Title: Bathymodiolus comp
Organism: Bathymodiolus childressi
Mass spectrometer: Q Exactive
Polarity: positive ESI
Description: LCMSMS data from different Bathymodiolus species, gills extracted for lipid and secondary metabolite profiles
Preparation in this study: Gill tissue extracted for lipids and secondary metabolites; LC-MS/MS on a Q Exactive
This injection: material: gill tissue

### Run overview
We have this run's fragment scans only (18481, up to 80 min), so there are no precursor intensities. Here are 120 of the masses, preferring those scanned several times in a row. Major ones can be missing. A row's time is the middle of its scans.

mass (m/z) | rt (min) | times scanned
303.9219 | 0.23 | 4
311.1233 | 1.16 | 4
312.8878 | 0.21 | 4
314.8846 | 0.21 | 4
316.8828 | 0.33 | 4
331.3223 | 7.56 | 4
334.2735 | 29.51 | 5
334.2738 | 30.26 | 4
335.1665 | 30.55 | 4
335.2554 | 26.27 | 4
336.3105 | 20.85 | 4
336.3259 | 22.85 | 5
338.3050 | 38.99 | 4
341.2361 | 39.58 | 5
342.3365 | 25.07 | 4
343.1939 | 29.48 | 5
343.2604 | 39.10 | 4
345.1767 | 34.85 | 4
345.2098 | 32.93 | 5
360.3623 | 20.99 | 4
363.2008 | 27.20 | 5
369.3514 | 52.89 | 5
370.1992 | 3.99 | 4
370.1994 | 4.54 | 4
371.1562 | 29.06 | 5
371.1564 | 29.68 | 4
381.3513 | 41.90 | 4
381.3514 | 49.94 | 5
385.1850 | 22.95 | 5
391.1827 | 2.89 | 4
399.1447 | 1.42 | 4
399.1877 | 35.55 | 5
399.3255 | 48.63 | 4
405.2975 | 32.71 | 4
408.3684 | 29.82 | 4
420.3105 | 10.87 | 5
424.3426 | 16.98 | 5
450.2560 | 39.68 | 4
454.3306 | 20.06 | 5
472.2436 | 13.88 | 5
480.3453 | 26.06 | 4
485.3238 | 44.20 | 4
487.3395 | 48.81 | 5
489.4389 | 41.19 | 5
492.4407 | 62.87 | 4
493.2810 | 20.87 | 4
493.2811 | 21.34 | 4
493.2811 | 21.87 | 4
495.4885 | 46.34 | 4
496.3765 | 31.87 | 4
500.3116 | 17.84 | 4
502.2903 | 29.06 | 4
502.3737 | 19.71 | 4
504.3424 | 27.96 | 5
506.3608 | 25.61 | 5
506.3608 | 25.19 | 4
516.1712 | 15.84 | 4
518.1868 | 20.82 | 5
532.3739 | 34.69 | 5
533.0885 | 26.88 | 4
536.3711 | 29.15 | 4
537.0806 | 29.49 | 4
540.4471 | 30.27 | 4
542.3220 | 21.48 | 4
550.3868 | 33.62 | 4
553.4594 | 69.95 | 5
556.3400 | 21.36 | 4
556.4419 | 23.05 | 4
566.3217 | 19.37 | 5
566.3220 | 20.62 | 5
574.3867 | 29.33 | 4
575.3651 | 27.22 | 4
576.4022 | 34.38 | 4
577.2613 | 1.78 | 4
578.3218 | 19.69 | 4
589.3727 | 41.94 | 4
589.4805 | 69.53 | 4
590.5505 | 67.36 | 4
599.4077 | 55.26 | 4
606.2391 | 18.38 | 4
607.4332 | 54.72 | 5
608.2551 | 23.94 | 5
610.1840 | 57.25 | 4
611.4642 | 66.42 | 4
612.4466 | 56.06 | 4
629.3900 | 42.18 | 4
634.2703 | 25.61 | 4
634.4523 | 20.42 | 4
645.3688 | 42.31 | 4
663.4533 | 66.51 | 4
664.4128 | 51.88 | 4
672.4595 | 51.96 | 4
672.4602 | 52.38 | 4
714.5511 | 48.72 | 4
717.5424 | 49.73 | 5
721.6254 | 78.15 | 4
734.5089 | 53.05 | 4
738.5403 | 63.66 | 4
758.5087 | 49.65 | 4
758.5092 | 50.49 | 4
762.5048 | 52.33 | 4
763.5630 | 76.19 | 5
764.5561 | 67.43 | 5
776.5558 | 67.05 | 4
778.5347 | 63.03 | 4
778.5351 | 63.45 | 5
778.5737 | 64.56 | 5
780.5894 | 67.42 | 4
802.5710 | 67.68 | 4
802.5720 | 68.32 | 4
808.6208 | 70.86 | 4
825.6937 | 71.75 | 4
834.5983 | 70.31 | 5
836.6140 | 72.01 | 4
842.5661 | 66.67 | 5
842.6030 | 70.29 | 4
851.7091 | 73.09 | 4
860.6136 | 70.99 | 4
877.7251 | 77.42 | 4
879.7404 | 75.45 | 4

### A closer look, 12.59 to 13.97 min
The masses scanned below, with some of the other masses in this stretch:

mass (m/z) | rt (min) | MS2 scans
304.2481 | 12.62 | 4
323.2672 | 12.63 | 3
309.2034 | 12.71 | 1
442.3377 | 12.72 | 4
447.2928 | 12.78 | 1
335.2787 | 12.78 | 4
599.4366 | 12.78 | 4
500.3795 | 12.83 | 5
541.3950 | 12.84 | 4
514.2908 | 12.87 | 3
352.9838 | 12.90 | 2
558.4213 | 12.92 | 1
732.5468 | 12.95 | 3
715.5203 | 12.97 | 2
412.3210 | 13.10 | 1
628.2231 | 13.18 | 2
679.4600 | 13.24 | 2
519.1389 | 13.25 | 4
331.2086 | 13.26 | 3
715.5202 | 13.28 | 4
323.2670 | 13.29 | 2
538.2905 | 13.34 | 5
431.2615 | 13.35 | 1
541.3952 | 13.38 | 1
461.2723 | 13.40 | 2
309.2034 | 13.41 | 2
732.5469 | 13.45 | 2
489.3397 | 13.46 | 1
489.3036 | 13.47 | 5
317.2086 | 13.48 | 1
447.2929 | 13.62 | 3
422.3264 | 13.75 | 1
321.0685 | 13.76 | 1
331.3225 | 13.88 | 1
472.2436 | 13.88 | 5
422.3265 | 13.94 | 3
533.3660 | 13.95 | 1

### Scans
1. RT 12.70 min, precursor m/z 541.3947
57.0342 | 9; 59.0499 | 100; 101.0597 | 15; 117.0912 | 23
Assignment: Likely PPG (9), CC(O)COC(C)COC(C)COC(C)COC(C)COC(C)COC(C)COC(C)COC(C)CO (C27H56O10, [M+H]+). (p = 0.71). Likely class: Organooxygen compounds.
Peak formulas, by exact mass: 117.0912 C6H13O2+; 101.0597 C5H9O2+; 59.0499 C3H7O+; 57.0342 C3H5O+
Ranked candidates for C27H56O10 [M+H]+: PPG (9), CC(O)COC(C)COC(C)COC(C)COC(C)COC(C)COC(C)COC(C)COC(C)CO (71%); not listed (29%)

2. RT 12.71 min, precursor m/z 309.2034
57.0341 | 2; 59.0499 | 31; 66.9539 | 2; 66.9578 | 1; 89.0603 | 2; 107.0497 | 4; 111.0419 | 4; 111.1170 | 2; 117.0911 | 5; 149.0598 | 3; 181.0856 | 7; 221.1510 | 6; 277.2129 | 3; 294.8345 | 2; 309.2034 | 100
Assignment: [M+Na]+ of C16H30O4; best candidate, uncertain: 2,2,4-Trimethyl-1,3-pentadienol diisobutyrate, CC(C)C(=O)OCC(C)(C)C(OC(=O)C(C)C)C(C)C. (p = 0.51).
Peak formulas, by exact mass: 309.2034 C16H30NaO4+ precursor; 221.1510 C12H22NaO2+; 117.0911 C6H13O2+; 111.1170 C8H15+; 111.0419 C4H8NaO2+; 107.0497 C7H7O+; 59.0499 C3H7O+; 57.0341 C3H5O+
Ranked candidates for C16H30O4 [M+Na]+: 2,2,4-Trimethyl-1,3-pentadienol diisobutyrate, CC(C)C(=O)OCC(C)(C)C(OC(=O)C(C)C)C(C)C (51%); not listed (49%)

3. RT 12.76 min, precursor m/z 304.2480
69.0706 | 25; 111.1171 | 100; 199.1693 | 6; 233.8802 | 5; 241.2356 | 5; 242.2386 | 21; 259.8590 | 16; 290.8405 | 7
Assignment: [M+NH4]+ of C16H30O4; best candidate, uncertain: 2,2,4-Trimethyl-1,3-pentadienol diisobutyrate, CC(C)C(=O)OCC(C)(C)C(OC(=O)C(C)C)C(C)C. (p = 0.69).
Peak formulas, by exact mass: 199.1693 C12H23O2+; 111.1171 C8H15+; 69.0706 C5H9+
Ranked candidates for C16H30O4 [M+NH4]+: 2,2,4-Trimethyl-1,3-pentadienol diisobutyrate, CC(C)C(=O)OCC(C)(C)C(OC(=O)C(C)C)C(C)C (69%); (3-butanoyloxy-2,2,4-trimethylpentyl) butanoate, CCCC(=O)OCC(C)(C)C(OC(=O)CCC)C(C)C (5%); not listed (26%)

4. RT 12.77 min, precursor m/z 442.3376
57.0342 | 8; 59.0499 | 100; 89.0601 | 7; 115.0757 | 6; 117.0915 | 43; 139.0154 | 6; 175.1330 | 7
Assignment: Likely PPG (7), CC(O)COC(C)COC(C)COC(C)COC(C)COC(C)COC(C)CO (C21H44O8, [M+NH4]+). (p = 0.83). Likely class: Organooxygen compounds.
Peak formulas, by exact mass: 175.1330 C9H19O3+; 117.0915 C6H13O2+; 115.0757 C6H11O2+; 89.0601 C4H9O2+ (*COC(C)CO); 59.0499 C3H7O+; 57.0342 C3H5O+
Ranked candidates for C21H44O8 [M+NH4]+: PPG (7), CC(O)COC(C)COC(C)COC(C)COC(C)COC(C)COC(C)CO (83%); CC(O)COCC(C)OCC(C)OCC(C)OCC(C)OCC(C)OCC(C)O (3%); not listed (14%)

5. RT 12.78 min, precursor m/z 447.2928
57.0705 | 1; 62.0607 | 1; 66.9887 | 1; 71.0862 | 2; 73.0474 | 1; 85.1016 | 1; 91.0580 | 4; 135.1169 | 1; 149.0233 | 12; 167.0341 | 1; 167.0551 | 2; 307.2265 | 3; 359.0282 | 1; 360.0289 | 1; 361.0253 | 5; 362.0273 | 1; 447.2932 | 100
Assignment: Ion formula C21H44NaO8+; adduct and structure open. This ion alone may not settle the call.

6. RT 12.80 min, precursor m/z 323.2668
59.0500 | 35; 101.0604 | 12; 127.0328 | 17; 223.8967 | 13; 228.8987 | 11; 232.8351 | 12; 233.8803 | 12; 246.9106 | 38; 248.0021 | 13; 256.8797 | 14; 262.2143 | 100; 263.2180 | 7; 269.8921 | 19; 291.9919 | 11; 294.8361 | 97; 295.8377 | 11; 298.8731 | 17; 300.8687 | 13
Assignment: Fragments with one fitting formula: 101.0604 C5H9O2+.

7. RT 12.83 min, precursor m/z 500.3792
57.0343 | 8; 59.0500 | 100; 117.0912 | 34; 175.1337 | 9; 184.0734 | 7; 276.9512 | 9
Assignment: Likely PPG (8), CC(O)COC(C)COC(C)COC(C)COC(C)COC(C)COC(C)COC(C)CO (C24H50O9, [M+NH4]+). (p = 0.71). Likely class: Organooxygen compounds.
Peak formulas, by exact mass: 175.1337 C9H19O3+; 117.0912 C6H13O2+; 59.0500 C3H7O+; 57.0343 C3H5O+
Ranked candidates for C24H50O9 [M+NH4]+: PPG (8), CC(O)COC(C)COC(C)COC(C)COC(C)COC(C)COC(C)COC(C)CO (71%); CC(O)COC(C)COC(C)COC(C)COCC(C)OCC(C)OCC(C)OCC(C)O (6%); not listed (23%)

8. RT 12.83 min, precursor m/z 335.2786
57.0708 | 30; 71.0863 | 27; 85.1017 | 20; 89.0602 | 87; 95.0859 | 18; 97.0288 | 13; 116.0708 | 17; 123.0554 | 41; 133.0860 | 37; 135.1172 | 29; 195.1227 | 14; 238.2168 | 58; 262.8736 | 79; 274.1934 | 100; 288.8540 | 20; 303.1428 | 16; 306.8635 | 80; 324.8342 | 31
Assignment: Ion formula probably C18H39O5+. Some main peaks are unassigned, so the spectrum may be mixed.

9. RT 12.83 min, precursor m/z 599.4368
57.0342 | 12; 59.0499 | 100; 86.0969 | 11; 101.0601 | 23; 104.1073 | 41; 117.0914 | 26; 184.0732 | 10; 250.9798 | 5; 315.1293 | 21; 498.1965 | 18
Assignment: Fragments with one fitting formula: 117.0914 C6H13O2+, 104.1073 C5H14NO+, 101.0601 C5H9O2+, 86.0969 C5H12N+, 57.0342 C3H5O+. Commonly read as 104.1073 (choline), though other structures fit.

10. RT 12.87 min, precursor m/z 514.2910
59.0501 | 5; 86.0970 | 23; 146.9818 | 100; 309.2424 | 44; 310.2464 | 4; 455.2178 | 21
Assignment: Probably LPC 16:2, C24H46NO7P, as [M+Na]+. (p = 0.78).
Peak formulas, by exact mass: 455.2178 C21H37NaO7P+; 146.9818 C2H5NaO4P+; 86.0970 C5H12N+; 59.0501 C3H7O+

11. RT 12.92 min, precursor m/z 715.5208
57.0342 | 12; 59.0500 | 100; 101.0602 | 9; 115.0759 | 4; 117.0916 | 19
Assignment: Likely PPG (12), CC(O)COC(C)COC(C)COC(C)COC(C)COC(C)COC(C)COC(C)COC(C)COC(C)COC(C)COC(C)CO (C36H74O13, [M+H]+). (p = 0.89). Likely class: Organooxygen compounds.
Peak formulas, by exact mass: 117.0916 C6H13O2+; 115.0759 C6H11O2+; 101.0602 C5H9O2+; 59.0500 C3H7O+; 57.0342 C3H5O+
Ranked candidates for C36H74O13 [M+H]+: PPG (12), CC(O)COC(C)COC(C)COC(C)COC(C)COC(C)COC(C)COC(C)COC(C)COC(C)COC(C)COC(C)CO (89%); not listed (11%)

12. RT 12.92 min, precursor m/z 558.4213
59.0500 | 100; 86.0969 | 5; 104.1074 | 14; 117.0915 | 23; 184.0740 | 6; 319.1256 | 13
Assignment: Likely PPG (9), CC(O)COC(C)COC(C)COC(C)COC(C)COC(C)COC(C)COC(C)COC(C)CO (C27H56O10, [M+NH4]+). (p = 0.89). Likely class: Organooxygen compounds.
Peak formulas, by exact mass: 117.0915 C6H13O2+; 59.0500 C3H7O+
Ranked candidates for C27H56O10 [M+NH4]+: PPG (9), CC(O)COC(C)COC(C)COC(C)COC(C)COC(C)COC(C)COC(C)COC(C)CO (89%); not listed (11%)

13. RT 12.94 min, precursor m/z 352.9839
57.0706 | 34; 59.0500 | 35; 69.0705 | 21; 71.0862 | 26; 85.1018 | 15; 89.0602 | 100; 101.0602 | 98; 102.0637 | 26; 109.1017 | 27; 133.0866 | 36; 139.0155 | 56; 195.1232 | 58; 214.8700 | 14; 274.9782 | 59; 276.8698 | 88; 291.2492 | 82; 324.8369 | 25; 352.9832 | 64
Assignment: Fragments with one fitting formula: 133.0866 C6H13O3+, 109.1017 C8H13+, 101.0602 C5H9O2+, 89.0602 C4H9O2+, 85.1018 C6H13+, 71.0862 C5H11+, 69.0705 C5H9+, 57.0706 C4H9+. Commonly read as 133.0866 (polyethylene glycol unit), 89.0602 (polyethylene glycol unit), though other structures fit.

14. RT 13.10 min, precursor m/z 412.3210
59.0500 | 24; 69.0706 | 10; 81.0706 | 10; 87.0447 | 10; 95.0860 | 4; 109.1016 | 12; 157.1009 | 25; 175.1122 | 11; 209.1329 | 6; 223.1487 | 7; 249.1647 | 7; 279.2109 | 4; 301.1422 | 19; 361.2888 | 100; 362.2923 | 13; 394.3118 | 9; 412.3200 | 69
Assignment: Ion formula probably C27H42NO2+.

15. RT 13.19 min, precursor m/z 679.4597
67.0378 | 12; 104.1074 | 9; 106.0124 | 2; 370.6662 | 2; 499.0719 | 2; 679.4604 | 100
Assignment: Ion formula C33H68NaO12+; adduct and structure open. This ion alone may not settle the call.

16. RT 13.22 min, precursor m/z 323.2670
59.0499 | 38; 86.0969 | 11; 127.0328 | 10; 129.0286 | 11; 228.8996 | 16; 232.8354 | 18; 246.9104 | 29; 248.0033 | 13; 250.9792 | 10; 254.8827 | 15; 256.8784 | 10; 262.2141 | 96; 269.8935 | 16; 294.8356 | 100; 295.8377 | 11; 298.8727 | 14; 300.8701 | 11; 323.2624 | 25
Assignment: Ion formula probably C17H36N2NaO2+. Some main peaks are unassigned, so the spectrum may be mixed.

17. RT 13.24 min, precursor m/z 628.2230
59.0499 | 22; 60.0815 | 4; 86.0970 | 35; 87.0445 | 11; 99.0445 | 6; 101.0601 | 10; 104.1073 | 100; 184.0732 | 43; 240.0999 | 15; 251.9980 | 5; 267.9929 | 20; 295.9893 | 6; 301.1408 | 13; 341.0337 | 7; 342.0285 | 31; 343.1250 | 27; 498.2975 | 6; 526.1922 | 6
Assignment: Fragments with one fitting formula: 104.1073 C5H14NO+, 101.0601 C5H9O2+, 99.0445 C5H7O2+, 87.0445 C4H7O2+, 86.0970 C5H12N+, 59.0499 C3H7O+. Commonly read as 104.1073 (choline), though other structures fit.

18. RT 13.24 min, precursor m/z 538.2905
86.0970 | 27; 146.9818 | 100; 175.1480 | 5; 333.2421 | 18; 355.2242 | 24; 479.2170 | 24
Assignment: Ion C26H46NNaO7P+, likely [M+Na]+ of C26H46NO7P; structure open. (p = 0.95). Likely class: Glycerophospholipids.
Peak formulas, by exact mass: 479.2170 C23H37NaO7P+; 333.2421 C19H34NaO3+; 175.1480 C13H19+; 146.9818 C2H5NaO4P+; 86.0970 C5H12N+

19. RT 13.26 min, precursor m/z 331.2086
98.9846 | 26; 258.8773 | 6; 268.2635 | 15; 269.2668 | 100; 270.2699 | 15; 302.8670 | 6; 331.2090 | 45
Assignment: Ion formula C15H32NaO6+; adduct and structure open. This ion alone may not settle the call. Some main peaks are unassigned, so the spectrum may be mixed.

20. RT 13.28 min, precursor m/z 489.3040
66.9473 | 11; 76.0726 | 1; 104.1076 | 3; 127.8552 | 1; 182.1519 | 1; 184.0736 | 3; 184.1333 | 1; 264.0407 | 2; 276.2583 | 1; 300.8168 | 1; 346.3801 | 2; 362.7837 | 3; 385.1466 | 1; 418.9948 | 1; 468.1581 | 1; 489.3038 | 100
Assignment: Ion formula C23H46NaO9+; adduct and structure open. This ion alone may not settle the call.

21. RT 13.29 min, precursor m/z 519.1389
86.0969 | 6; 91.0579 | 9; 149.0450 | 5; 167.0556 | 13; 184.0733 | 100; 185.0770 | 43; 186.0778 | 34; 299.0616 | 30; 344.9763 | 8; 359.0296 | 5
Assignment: Reads as metal adduct ion. (p = 0.97)

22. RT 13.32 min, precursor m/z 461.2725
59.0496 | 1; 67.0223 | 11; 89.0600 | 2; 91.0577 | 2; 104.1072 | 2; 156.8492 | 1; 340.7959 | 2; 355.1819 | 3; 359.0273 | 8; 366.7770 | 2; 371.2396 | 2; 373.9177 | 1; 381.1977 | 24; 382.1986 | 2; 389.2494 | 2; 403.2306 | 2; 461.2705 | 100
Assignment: Fragments with one fitting formula: 104.1072 C5H14NO+, 89.0600 C4H9O2+, 59.0496 C3H7O+.

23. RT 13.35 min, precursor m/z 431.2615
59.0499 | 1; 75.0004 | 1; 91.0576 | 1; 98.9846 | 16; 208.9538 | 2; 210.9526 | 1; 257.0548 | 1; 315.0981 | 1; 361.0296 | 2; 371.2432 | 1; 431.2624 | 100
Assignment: Ion formula probably C20H40NaO8+. This ion alone may not settle the call. (p = 0.90).
Peak formulas, by exact mass: 431.2624 C20H40NaO8+ precursor; 371.2432 C20H35O6+; 59.0499 C3H7O+

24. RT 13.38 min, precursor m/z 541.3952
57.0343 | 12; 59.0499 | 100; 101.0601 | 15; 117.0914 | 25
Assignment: Likely PPG (9), CC(O)COC(C)COC(C)COC(C)COC(C)COC(C)COC(C)COC(C)COC(C)CO (C27H56O10, [M+H]+). (p = 0.71).
Peak formulas, by exact mass: 117.0914 C6H13O2+; 101.0601 C5H9O2+; 59.0499 C3H7O+; 57.0343 C3H5O+
Ranked candidates for C27H56O10 [M+H]+: PPG (9), CC(O)COC(C)COC(C)COC(C)COC(C)COC(C)COC(C)COC(C)COC(C)CO (71%); not listed (29%)

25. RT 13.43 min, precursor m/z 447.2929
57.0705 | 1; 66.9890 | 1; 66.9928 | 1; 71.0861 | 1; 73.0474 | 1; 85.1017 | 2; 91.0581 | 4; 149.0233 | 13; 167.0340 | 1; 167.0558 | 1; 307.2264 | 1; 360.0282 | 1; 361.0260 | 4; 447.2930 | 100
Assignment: Ion formula probably C21H44NaO8+. This ion alone may not settle the call.

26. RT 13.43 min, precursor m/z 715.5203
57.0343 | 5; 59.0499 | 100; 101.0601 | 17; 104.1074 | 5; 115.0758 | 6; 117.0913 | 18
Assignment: Likely PPG (12), CC(O)COC(C)COC(C)COC(C)COC(C)COC(C)COC(C)COC(C)COC(C)COC(C)COC(C)COC(C)CO (C36H74O13, [M+H]+). (p = 0.89). Likely class: Organooxygen compounds.
Peak formulas, by exact mass: 117.0913 C6H13O2+; 115.0758 C6H11O2+; 101.0601 C5H9O2+; 59.0499 C3H7O+; 57.0343 C3H5O+
Ranked candidates for C36H74O13 [M+H]+: PPG (12), CC(O)COC(C)COC(C)COC(C)COC(C)COC(C)COC(C)COC(C)COC(C)COC(C)COC(C)COC(C)CO (89%); not listed (11%)

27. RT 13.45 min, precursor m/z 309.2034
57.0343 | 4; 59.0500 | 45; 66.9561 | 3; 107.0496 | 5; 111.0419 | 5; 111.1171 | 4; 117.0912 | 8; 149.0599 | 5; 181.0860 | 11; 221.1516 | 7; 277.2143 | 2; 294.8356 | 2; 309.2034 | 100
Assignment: [M+Na]+ of C16H30O4; best candidate, uncertain: 2,2,4-Trimethyl-1,3-pentadienol diisobutyrate, CC(C)C(=O)OCC(C)(C)C(OC(=O)C(C)C)C(C)C. (p = 0.52).
Peak formulas, by exact mass: 309.2034 C16H30NaO4+ precursor; 221.1516 C12H22NaO2+; 117.0912 C6H13O2+; 111.1171 C8H15+; 111.0419 C4H8NaO2+; 107.0496 C7H7O+; 59.0500 C3H7O+; 57.0343 C3H5O+
Ranked candidates for C16H30O4 [M+Na]+: 2,2,4-Trimethyl-1,3-pentadienol diisobutyrate, CC(C)C(=O)OCC(C)(C)C(OC(=O)C(C)C)C(C)C (52%); not listed (48%)

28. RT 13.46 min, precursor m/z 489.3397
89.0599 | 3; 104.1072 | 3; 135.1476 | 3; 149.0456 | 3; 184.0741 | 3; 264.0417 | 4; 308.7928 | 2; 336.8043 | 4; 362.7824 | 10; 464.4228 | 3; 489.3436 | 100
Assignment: Fragments with one fitting formula: 104.1072 C5H14NO+, 89.0599 C4H9O2+. Commonly read as 104.1072 (choline), 89.0599 (polyethylene glycol unit), though other structures fit.

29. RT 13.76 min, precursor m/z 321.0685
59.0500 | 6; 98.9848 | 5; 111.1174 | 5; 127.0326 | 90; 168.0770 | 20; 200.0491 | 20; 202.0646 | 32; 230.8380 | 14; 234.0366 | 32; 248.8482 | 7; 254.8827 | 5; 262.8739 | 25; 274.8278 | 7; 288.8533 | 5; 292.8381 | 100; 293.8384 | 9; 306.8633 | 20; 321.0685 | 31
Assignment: Ion C10H17N4O4S2+, likely [M+H]+ of C10H16N4O4S2; structure open. (p = 0.93). Likely class: Carboxylic acids and derivatives.
Peak formulas, by exact mass: 321.0685 C10H17N4O4S2+ precursor; 234.0366 C7H12N3O2S2+; 202.0646 C7H12N3O2S+; 200.0491 C7H10N3O2S+; 168.0770 C7H10N3O2+; 127.0326 C5H7N2S+; 111.1174 C8H15+; 59.0500 C3H7O+
Ranked candidates for C10H16N4O4S2 [M+H]+: Cn1cnc(SSCC(N)C(=O)O)c1CC(N)C(=O)O (in silico) (10%); not listed (90%)

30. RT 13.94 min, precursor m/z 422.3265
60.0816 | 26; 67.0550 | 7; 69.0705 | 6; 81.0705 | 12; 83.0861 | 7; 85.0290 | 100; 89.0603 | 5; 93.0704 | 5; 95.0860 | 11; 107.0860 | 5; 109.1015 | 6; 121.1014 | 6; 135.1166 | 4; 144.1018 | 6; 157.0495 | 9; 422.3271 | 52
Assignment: Ion formula C25H44NO4+; adduct and structure open. (p = 1.00).
Peak formulas, by exact mass: 422.3271 C25H44NO4+ precursor; 157.0495 C7H9O4+; 144.1018 C7H14NO2+; 135.1166 C10H15+; 121.1014 C9H13+; 109.1015 C8H13+; 107.0860 C8H11+; 95.0860 C7H11+; 93.0704 C7H9+; 85.0290 C4H5O2+; 83.0861 C6H11+; 81.0705 C6H9+; 69.0705 C5H9+; 67.0550 C5H7+; 60.0816 C3H10N+

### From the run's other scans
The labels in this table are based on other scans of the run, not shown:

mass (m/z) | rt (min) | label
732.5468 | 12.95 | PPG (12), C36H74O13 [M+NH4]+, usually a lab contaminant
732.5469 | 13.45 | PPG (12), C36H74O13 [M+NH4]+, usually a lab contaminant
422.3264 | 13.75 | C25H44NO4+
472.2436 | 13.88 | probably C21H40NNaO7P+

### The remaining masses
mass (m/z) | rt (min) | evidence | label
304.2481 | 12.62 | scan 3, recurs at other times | tentatively 2,2,4-Trimethyl-1,3-pentadienol diisobutyrate, C16H30O4 [M+NH4]+, usually a lab contaminant (perhaps background, or a peak's tail)
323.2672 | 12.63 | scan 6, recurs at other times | unknown (perhaps background, or a peak's tail)
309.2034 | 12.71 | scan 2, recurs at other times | tentatively 2,2,4-Trimethyl-1,3-pentadienol diisobutyrate, C16H30O4 [M+Na]+, usually a lab contaminant (perhaps background, or a peak's tail)
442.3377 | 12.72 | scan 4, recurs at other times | likely PPG (7), C21H44O8 [M+NH4]+, usually a lab contaminant (perhaps background, or a peak's tail)
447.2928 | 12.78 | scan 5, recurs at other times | probably C21H44NaO8+ (perhaps background, or a peak's tail)
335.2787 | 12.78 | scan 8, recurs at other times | tentatively C18H39O5+ (the spectrum may be mixed) (perhaps background, or a peak's tail)
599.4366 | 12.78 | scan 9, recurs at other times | unknown (perhaps background, or a peak's tail)
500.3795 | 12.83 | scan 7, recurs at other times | likely PPG (8), C24H50O9 [M+NH4]+, usually a lab contaminant (perhaps background, or a peak's tail)
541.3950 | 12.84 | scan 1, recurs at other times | likely PPG (9), C27H56O10 [M+H]+, usually a lab contaminant (perhaps background, or a peak's tail)
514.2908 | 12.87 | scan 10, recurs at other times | likely LPC 16:2, C24H46NO7P [M+Na]+ (perhaps background, or a peak's tail)
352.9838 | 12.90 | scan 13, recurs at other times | unknown (perhaps background, or a peak's tail)
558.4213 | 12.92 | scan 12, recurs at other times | likely PPG (9), C27H56O10 [M+NH4]+, usually a lab contaminant (perhaps background, or a peak's tail)
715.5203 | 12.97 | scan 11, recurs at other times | likely PPG (12), C36H74O13 [M+H]+, usually a lab contaminant (perhaps background, or a peak's tail)
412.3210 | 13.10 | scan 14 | tentatively C27H42NO2+
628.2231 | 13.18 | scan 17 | unknown
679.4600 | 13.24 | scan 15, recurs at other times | probably C33H68NaO12+ (perhaps background, or a peak's tail)
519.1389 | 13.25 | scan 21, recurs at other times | probably a metal adduct ion (perhaps background, or a peak's tail)
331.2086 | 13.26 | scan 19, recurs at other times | probably C15H32NaO6+ (the spectrum may be mixed) (perhaps background, or a peak's tail)
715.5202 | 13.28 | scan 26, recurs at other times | likely PPG (12), C36H74O13 [M+H]+, usually a lab contaminant (perhaps background, or a peak's tail)
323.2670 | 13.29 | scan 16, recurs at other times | tentatively C17H36N2NaO2+ (the spectrum may be mixed) (perhaps background, or a peak's tail)
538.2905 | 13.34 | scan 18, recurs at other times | probably C26H46NO7P [M+Na]+ (perhaps background, or a peak's tail)
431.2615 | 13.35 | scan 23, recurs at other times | tentatively C20H40NaO8+ (perhaps background, or a peak's tail)
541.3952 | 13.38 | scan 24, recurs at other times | likely PPG (9), C27H56O10 [M+H]+, usually a lab contaminant (perhaps background, or a peak's tail)
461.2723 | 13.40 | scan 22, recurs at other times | unknown (perhaps background, or a peak's tail)
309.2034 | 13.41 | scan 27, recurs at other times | tentatively 2,2,4-Trimethyl-1,3-pentadienol diisobutyrate, C16H30O4 [M+Na]+, usually a lab contaminant (perhaps background, or a peak's tail)
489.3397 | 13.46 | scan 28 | unknown
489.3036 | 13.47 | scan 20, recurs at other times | probably C23H46NaO9+ (perhaps background, or a peak's tail)
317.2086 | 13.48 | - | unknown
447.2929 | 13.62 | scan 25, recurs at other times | tentatively C21H44NaO8+ (perhaps background, or a peak's tail)
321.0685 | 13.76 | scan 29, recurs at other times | probably C10H16N4O4S2 [M+H]+ (perhaps background, or a peak's tail)
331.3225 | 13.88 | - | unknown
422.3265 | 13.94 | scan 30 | C25H44NO4+
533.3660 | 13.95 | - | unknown